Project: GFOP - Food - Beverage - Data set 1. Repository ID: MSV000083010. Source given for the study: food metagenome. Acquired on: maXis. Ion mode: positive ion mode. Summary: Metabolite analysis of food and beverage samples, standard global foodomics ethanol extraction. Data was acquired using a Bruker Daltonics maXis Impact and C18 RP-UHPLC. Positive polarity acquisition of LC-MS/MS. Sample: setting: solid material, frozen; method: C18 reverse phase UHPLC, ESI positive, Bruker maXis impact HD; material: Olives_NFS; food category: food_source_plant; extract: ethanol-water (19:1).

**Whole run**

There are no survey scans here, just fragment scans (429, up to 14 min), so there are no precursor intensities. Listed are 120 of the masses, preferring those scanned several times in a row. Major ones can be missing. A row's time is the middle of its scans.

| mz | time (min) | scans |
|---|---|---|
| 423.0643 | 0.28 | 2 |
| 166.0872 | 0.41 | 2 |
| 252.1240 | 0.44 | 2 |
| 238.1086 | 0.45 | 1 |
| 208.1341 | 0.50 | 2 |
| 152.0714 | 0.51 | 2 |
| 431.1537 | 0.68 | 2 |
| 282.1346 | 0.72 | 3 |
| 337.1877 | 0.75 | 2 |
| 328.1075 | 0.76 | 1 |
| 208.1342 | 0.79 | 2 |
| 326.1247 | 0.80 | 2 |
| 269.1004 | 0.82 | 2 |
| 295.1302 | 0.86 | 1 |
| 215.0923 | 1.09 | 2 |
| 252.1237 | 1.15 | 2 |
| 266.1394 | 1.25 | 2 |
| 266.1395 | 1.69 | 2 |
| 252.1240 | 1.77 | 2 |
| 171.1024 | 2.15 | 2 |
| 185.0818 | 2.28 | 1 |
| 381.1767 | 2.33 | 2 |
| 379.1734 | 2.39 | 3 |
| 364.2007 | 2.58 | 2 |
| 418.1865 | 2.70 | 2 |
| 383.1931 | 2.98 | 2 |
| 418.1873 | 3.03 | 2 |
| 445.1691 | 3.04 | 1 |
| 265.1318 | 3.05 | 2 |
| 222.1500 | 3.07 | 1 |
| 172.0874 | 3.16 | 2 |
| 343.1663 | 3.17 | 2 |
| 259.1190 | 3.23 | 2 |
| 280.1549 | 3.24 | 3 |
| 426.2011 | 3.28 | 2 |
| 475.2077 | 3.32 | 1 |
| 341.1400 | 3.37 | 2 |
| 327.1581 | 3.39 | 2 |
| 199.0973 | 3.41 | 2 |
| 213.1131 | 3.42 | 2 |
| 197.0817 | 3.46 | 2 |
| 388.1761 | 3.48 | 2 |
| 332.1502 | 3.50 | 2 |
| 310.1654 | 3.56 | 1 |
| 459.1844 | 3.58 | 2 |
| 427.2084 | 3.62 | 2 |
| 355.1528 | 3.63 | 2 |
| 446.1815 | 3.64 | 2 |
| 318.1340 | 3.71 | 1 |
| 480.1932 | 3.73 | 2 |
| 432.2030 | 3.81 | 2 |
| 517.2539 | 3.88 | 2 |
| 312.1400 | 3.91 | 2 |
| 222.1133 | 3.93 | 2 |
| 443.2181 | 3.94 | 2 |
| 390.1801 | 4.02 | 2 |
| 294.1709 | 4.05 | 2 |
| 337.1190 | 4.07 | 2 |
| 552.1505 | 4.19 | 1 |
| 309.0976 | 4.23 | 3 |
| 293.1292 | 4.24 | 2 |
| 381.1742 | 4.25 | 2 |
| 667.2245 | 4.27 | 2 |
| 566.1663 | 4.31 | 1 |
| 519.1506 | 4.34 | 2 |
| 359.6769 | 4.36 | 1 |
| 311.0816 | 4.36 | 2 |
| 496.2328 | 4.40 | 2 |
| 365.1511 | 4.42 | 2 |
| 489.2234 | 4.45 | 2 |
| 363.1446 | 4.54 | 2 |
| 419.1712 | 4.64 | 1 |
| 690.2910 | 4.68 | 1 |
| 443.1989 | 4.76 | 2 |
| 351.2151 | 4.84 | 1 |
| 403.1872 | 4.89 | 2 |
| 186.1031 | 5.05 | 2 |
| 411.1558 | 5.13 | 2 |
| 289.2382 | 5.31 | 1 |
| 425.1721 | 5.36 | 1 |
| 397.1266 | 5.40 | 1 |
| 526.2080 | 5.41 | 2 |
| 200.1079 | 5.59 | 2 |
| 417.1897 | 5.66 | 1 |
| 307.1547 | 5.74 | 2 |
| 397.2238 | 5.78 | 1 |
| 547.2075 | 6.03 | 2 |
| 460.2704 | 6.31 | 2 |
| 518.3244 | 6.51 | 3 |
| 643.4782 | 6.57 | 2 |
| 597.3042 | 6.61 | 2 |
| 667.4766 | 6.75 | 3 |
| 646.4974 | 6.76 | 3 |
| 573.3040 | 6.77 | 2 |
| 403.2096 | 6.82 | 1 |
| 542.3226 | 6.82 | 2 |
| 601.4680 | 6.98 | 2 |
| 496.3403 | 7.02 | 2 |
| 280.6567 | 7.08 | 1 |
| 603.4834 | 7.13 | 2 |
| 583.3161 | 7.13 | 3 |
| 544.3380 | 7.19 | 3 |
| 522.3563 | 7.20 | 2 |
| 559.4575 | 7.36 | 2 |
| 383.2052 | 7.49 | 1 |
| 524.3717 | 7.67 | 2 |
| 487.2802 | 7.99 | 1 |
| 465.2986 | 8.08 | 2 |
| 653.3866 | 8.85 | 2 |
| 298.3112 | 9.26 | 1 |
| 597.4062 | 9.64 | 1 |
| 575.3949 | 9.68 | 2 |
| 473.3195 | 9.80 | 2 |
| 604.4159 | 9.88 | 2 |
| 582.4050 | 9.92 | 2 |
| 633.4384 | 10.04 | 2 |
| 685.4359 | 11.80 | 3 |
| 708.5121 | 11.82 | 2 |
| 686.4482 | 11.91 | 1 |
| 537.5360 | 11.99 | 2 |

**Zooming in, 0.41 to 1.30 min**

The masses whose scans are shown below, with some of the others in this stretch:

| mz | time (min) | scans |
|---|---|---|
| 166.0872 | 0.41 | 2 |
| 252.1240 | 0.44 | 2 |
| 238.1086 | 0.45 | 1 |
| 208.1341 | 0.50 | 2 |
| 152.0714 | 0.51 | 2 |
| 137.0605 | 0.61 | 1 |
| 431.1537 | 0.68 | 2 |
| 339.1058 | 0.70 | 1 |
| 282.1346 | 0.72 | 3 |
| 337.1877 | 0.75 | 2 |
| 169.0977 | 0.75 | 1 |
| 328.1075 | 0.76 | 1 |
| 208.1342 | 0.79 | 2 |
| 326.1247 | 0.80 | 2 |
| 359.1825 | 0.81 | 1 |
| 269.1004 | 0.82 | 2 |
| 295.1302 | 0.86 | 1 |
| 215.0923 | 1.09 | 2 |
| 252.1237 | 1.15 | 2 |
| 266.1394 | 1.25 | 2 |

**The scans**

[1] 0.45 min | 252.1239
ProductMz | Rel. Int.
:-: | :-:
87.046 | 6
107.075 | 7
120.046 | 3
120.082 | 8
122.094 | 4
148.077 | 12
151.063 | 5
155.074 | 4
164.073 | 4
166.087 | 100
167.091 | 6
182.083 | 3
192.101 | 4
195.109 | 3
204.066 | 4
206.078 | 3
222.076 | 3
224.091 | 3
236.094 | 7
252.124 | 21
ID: Peaks explained: 166.087 C9H12NO2+, 148.077 C9H10NO+, 120.082 C8H10N+. Composition C13H18NO4+; not identified further. (p = 0.99)

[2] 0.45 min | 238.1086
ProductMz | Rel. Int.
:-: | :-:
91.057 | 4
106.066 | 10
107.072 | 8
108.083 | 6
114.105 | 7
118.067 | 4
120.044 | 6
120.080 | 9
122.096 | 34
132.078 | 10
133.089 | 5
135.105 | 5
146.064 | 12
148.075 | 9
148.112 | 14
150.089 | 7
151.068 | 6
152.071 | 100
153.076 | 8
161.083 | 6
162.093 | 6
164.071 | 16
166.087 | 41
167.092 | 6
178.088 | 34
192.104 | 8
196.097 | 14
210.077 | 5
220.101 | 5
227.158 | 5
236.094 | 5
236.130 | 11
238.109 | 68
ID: Composition C12H16NO4+; not identified further. (p = 0.98)

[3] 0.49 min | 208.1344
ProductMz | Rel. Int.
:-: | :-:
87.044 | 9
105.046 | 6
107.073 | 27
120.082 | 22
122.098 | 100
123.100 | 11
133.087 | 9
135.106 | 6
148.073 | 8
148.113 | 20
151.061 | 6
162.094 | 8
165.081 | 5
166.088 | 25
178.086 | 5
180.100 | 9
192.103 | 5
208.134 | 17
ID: Ion formula probably C12H18NO2+. This scan alone may not settle the call. (p = 0.55)

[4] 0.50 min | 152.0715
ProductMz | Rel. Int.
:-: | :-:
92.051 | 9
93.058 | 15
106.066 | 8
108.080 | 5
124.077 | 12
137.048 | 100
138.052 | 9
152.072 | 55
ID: Likely formula C8H9NO2 ([M+H]+, ion C8H10NO2+). (p = 1.00). Likely class: Benzene and substituted derivatives.
Structure candidates for C8H9NO2 [M+H]+, most likely first: 4-(Methylamino)benzoic acid, CNc1ccc(C(=O)O)cc1 (0.34) | 3-(methylamino)benzoic acid, CNc1cccc(C(=O)O)c1 (0.09) | 2-ethylisonicotinic acid, CCc1cc(C(=O)O)ccn1 (0.09) | not listed (0.48)

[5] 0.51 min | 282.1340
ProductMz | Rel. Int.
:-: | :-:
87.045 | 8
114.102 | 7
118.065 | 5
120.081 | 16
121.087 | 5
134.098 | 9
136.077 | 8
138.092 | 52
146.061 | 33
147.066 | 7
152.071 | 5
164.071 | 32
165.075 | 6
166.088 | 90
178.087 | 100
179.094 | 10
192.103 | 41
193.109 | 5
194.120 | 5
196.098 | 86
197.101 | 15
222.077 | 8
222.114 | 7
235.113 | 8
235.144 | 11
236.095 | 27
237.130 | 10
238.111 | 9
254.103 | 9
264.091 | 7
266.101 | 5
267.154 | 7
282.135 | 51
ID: Tentatively Sanfetrinem, COC1CCCC2C1=C(C(=O)O)N1C(=O)C(C(C)O)C21 (C14H19NO5, [M+H]+). (p = 0.67).
Structure candidates for C14H19NO5 [M+H]+, most likely first: Sanfetrinem, COC1CCCC2C1=C(C(=O)O)N1C(=O)C(C(C)O)C21 (0.67) | COC1CCC2C(=C(C(=O)O)N3C(=O)C(C(C)O)C23)C1 (0.10) | COC12CCCCC1=C(C(=O)O)N1C(=O)C(C(C)O)C12 (0.06) | not listed (0.17)

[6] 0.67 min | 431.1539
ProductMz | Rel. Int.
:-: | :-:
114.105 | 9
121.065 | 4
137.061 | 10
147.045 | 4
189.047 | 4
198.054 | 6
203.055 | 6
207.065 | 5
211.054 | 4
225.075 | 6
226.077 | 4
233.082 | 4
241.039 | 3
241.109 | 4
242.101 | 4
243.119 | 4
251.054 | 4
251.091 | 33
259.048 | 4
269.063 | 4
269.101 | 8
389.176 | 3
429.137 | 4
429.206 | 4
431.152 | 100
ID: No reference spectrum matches. Formula: undetermined. Precursor loses C6H10O5 to 269.101, C6H12O6 to 251.091.

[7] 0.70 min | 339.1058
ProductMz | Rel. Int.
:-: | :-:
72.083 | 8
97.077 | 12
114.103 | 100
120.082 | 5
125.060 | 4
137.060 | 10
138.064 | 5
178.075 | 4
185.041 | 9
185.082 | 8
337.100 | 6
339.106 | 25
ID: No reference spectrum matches. Tentative formulas, best first: C12H15N6O6+, score 0.09. Low-mass fragments fit 97.077 C5H9N2+.

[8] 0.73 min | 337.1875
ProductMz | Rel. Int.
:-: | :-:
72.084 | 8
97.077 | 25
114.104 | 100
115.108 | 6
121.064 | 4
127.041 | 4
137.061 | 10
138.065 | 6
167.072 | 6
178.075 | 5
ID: Likely formula C16H24N4O4 ([M+H]+, ion C16H25N4O4+). (p = 0.78)

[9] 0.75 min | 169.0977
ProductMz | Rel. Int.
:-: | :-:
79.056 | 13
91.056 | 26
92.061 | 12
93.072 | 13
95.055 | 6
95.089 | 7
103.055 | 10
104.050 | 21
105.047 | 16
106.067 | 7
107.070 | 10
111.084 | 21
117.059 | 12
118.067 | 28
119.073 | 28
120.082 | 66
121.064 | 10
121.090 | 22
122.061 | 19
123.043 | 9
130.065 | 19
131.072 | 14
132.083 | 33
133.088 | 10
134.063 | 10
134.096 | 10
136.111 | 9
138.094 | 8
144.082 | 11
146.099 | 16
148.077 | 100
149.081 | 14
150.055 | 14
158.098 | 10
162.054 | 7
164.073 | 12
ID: Ion formula probably C8H13N2O2+. Some main peaks are unassigned, so the spectrum may be mixed.

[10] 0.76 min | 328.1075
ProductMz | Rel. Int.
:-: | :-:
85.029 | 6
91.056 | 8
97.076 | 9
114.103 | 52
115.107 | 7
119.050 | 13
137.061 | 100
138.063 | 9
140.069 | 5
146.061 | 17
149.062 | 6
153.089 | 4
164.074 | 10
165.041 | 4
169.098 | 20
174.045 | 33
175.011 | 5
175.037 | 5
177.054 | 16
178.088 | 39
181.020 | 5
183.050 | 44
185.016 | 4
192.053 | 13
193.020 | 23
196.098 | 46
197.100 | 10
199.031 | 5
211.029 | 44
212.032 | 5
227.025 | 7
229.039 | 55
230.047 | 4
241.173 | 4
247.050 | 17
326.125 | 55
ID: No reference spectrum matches. Formula: undetermined. Low-mass fragments fit 114.103 C5H12N3+, 85.029 C4H5O2+.

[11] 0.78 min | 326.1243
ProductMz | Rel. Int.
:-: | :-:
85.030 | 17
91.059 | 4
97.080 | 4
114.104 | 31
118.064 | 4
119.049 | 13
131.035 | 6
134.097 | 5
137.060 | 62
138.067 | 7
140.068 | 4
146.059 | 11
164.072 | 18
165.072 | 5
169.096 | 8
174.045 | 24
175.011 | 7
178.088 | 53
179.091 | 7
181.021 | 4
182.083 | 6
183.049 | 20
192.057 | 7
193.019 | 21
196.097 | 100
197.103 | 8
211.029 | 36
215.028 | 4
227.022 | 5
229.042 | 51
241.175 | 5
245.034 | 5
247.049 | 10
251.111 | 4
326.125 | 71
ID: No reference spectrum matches. Formula: undetermined. Precursor loses C6H10O5 to 164.072. Low-mass fragments fit 134.097 C9H12N+.

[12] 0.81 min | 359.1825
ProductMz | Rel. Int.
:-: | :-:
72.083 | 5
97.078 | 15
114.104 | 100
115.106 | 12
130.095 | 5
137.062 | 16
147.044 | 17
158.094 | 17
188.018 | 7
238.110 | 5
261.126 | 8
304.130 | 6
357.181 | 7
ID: Likely formula C16H26N2O7 ([M+H]+, ion C16H27N2O7+). This scan alone may not settle the call. (p = 0.70).
Structure candidates for C16H26N2O7 [M+H]+, most likely first: O=Cc1ccc(CO)n1CCCCNCC(=O)C(O)C(O)C(O)CO (in silico) (0.11) | not listed (0.89)

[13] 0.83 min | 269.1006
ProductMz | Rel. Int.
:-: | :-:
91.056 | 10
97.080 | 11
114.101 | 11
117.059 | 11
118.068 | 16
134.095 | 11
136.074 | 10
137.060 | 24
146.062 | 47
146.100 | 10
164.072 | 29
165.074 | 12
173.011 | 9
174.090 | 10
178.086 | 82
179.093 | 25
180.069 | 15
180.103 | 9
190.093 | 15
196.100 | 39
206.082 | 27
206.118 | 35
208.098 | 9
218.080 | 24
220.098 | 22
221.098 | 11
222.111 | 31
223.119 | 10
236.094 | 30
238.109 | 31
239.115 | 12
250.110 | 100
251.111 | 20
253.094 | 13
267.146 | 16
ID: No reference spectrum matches. Formula: undetermined. Precursor loses CH4S to 221.098. Low-mass fragments fit 91.056 C7H7+.

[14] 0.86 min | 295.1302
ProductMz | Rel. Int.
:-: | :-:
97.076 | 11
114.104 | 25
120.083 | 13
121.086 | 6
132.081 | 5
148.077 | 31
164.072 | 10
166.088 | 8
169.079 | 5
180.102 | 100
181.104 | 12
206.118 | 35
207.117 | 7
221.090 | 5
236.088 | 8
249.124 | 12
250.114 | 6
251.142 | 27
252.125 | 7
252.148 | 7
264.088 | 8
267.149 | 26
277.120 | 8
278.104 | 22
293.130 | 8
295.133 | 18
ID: Likely formula C14H18N2O5 ([M+H]+, ion C14H19N2O5+). (p = 0.73). Likely class: Carboxylic acids and derivatives.
Structure candidates for C14H18N2O5 [M+H]+, most likely first: Aspartame, COC(=O)C(Cc1ccccc1)NC(=O)C(N)CC(=O)O (0.10) | not listed (0.90)

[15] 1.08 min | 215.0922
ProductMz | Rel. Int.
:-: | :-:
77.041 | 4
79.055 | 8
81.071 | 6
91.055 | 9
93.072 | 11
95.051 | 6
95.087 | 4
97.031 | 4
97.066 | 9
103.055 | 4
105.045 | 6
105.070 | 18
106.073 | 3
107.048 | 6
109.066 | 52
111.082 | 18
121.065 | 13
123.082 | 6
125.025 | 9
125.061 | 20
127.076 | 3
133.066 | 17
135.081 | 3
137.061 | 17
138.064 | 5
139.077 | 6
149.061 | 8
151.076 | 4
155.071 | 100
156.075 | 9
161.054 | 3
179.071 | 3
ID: Composition C10H15O5+; not identified further. (p = 1.00)

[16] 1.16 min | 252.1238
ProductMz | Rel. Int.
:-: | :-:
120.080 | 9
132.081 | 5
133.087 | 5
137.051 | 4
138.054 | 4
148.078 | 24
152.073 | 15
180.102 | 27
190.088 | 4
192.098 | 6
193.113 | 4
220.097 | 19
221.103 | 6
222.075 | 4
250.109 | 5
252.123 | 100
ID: Ion formula probably C13H18NO4+. Another ion of the same compound would help confirm this.

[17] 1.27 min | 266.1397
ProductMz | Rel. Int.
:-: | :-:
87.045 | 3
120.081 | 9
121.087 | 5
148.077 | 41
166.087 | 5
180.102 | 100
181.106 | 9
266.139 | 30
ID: Composition C14H20NO4+; not identified further. (p = 0.99)

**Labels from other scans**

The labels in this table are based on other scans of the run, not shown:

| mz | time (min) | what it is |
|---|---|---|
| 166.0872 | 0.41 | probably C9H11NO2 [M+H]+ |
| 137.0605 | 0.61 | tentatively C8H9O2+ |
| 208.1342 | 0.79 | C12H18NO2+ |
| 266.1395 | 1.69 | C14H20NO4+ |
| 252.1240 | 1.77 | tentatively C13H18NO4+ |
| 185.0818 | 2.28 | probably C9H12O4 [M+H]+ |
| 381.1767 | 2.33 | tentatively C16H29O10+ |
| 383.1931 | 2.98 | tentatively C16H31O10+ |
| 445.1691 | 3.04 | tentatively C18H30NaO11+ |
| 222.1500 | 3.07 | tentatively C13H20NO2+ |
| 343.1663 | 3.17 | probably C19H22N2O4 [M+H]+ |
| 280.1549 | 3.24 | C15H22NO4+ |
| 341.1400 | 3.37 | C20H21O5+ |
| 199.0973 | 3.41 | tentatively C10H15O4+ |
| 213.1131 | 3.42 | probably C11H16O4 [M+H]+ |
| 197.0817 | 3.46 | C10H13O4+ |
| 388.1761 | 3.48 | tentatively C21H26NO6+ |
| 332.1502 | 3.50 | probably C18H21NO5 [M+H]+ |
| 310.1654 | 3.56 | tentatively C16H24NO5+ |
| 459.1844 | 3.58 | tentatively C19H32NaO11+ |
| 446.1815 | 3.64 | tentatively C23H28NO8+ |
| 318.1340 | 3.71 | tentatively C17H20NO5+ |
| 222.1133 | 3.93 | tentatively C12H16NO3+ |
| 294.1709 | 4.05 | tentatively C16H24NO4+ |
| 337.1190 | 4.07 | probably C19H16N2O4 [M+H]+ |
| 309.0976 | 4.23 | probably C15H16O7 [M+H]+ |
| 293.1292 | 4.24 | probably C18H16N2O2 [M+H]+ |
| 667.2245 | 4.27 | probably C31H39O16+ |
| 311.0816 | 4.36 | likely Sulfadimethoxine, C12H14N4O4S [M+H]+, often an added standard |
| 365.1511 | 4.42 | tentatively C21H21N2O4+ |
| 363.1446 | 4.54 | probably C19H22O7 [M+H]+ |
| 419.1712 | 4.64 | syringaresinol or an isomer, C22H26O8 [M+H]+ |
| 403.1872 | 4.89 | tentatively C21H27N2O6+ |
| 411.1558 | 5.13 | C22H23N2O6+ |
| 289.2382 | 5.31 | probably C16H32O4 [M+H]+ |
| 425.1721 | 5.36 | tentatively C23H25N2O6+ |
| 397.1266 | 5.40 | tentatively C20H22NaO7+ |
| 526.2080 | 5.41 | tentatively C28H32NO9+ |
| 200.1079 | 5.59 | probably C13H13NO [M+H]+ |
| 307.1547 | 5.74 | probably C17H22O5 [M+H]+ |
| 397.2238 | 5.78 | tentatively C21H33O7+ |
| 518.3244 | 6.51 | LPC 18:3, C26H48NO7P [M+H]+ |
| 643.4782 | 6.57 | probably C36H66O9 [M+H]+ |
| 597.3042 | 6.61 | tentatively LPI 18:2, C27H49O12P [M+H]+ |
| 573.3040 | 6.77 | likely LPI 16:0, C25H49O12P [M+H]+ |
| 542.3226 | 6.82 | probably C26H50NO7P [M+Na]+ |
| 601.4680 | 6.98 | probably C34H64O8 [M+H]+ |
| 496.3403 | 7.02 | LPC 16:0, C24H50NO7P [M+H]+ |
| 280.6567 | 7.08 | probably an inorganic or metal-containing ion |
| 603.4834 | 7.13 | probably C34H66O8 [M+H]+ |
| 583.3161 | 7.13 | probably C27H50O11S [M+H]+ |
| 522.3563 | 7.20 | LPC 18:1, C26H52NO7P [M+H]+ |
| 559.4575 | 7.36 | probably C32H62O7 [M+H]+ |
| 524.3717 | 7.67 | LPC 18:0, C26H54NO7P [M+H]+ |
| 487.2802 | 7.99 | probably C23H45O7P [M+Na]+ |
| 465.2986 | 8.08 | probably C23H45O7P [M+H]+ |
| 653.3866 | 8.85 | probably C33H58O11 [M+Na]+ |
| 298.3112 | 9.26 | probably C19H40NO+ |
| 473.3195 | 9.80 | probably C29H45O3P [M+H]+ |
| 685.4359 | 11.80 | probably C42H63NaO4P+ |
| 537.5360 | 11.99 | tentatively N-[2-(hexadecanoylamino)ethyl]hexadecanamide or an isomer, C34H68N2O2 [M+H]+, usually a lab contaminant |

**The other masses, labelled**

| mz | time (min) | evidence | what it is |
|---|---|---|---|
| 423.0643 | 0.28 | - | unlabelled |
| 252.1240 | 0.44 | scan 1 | C13H18NO4+ |
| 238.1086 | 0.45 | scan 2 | C12H16NO4+ |
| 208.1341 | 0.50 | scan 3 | tentatively C12H18NO2+ |
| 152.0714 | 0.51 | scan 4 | probably C8H9NO2 [M+H]+ |
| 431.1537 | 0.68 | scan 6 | unlabelled |
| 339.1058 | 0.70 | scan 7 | unlabelled |
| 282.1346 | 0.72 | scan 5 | tentatively Sanfetrinem, C14H19NO5 [M+H]+ |
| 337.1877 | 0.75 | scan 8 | probably C16H24N4O4 [M+H]+ |
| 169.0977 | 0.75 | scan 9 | tentatively C8H13N2O2+ (the spectrum may be mixed) |
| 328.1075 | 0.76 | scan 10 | unlabelled |
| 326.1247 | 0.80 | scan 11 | unlabelled |
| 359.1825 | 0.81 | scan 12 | probably C16H26N2O7 [M+H]+ |
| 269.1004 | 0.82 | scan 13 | unlabelled |
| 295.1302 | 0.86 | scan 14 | probably C14H18N2O5 [M+H]+ |
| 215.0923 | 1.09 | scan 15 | C10H15O5+ |
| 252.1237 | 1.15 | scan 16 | tentatively C13H18NO4+ |
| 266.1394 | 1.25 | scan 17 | C14H20NO4+ |
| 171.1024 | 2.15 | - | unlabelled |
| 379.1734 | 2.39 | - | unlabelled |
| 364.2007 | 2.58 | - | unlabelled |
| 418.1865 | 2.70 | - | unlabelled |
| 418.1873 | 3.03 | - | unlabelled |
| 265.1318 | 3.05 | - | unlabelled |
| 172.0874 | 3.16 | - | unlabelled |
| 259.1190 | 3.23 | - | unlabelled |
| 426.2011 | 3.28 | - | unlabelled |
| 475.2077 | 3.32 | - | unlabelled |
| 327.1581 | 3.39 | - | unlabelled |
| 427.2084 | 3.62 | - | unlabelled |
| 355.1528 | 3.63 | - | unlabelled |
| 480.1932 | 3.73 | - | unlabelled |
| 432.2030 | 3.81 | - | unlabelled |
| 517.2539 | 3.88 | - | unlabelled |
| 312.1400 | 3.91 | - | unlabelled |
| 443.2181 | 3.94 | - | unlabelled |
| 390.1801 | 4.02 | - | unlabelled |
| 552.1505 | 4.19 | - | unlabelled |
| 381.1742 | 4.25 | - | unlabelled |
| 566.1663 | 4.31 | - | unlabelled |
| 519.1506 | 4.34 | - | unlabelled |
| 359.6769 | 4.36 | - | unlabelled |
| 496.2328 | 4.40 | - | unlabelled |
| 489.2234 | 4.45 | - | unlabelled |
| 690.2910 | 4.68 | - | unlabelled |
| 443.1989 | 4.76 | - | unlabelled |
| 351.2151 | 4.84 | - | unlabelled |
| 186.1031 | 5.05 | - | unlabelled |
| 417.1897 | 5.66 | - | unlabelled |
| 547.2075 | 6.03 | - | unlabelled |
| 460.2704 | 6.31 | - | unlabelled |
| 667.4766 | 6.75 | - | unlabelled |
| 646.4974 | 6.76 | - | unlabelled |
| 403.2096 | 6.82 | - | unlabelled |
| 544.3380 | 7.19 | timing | probably [M+Na]+ of the molecule that gives 522.3563 (LPC 18:1) |
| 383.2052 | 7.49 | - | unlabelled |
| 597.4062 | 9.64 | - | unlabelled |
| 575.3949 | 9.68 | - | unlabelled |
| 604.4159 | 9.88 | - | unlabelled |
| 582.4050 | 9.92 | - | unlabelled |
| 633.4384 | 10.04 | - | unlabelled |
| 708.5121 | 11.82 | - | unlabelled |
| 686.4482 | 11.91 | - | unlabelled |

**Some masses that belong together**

- At 7.20 min, 2 masses probably come from one molecule, LPC 18:1 (C26H52NO7P): 522.3563 [M+H]+ and 544.3380 [M+Na]+.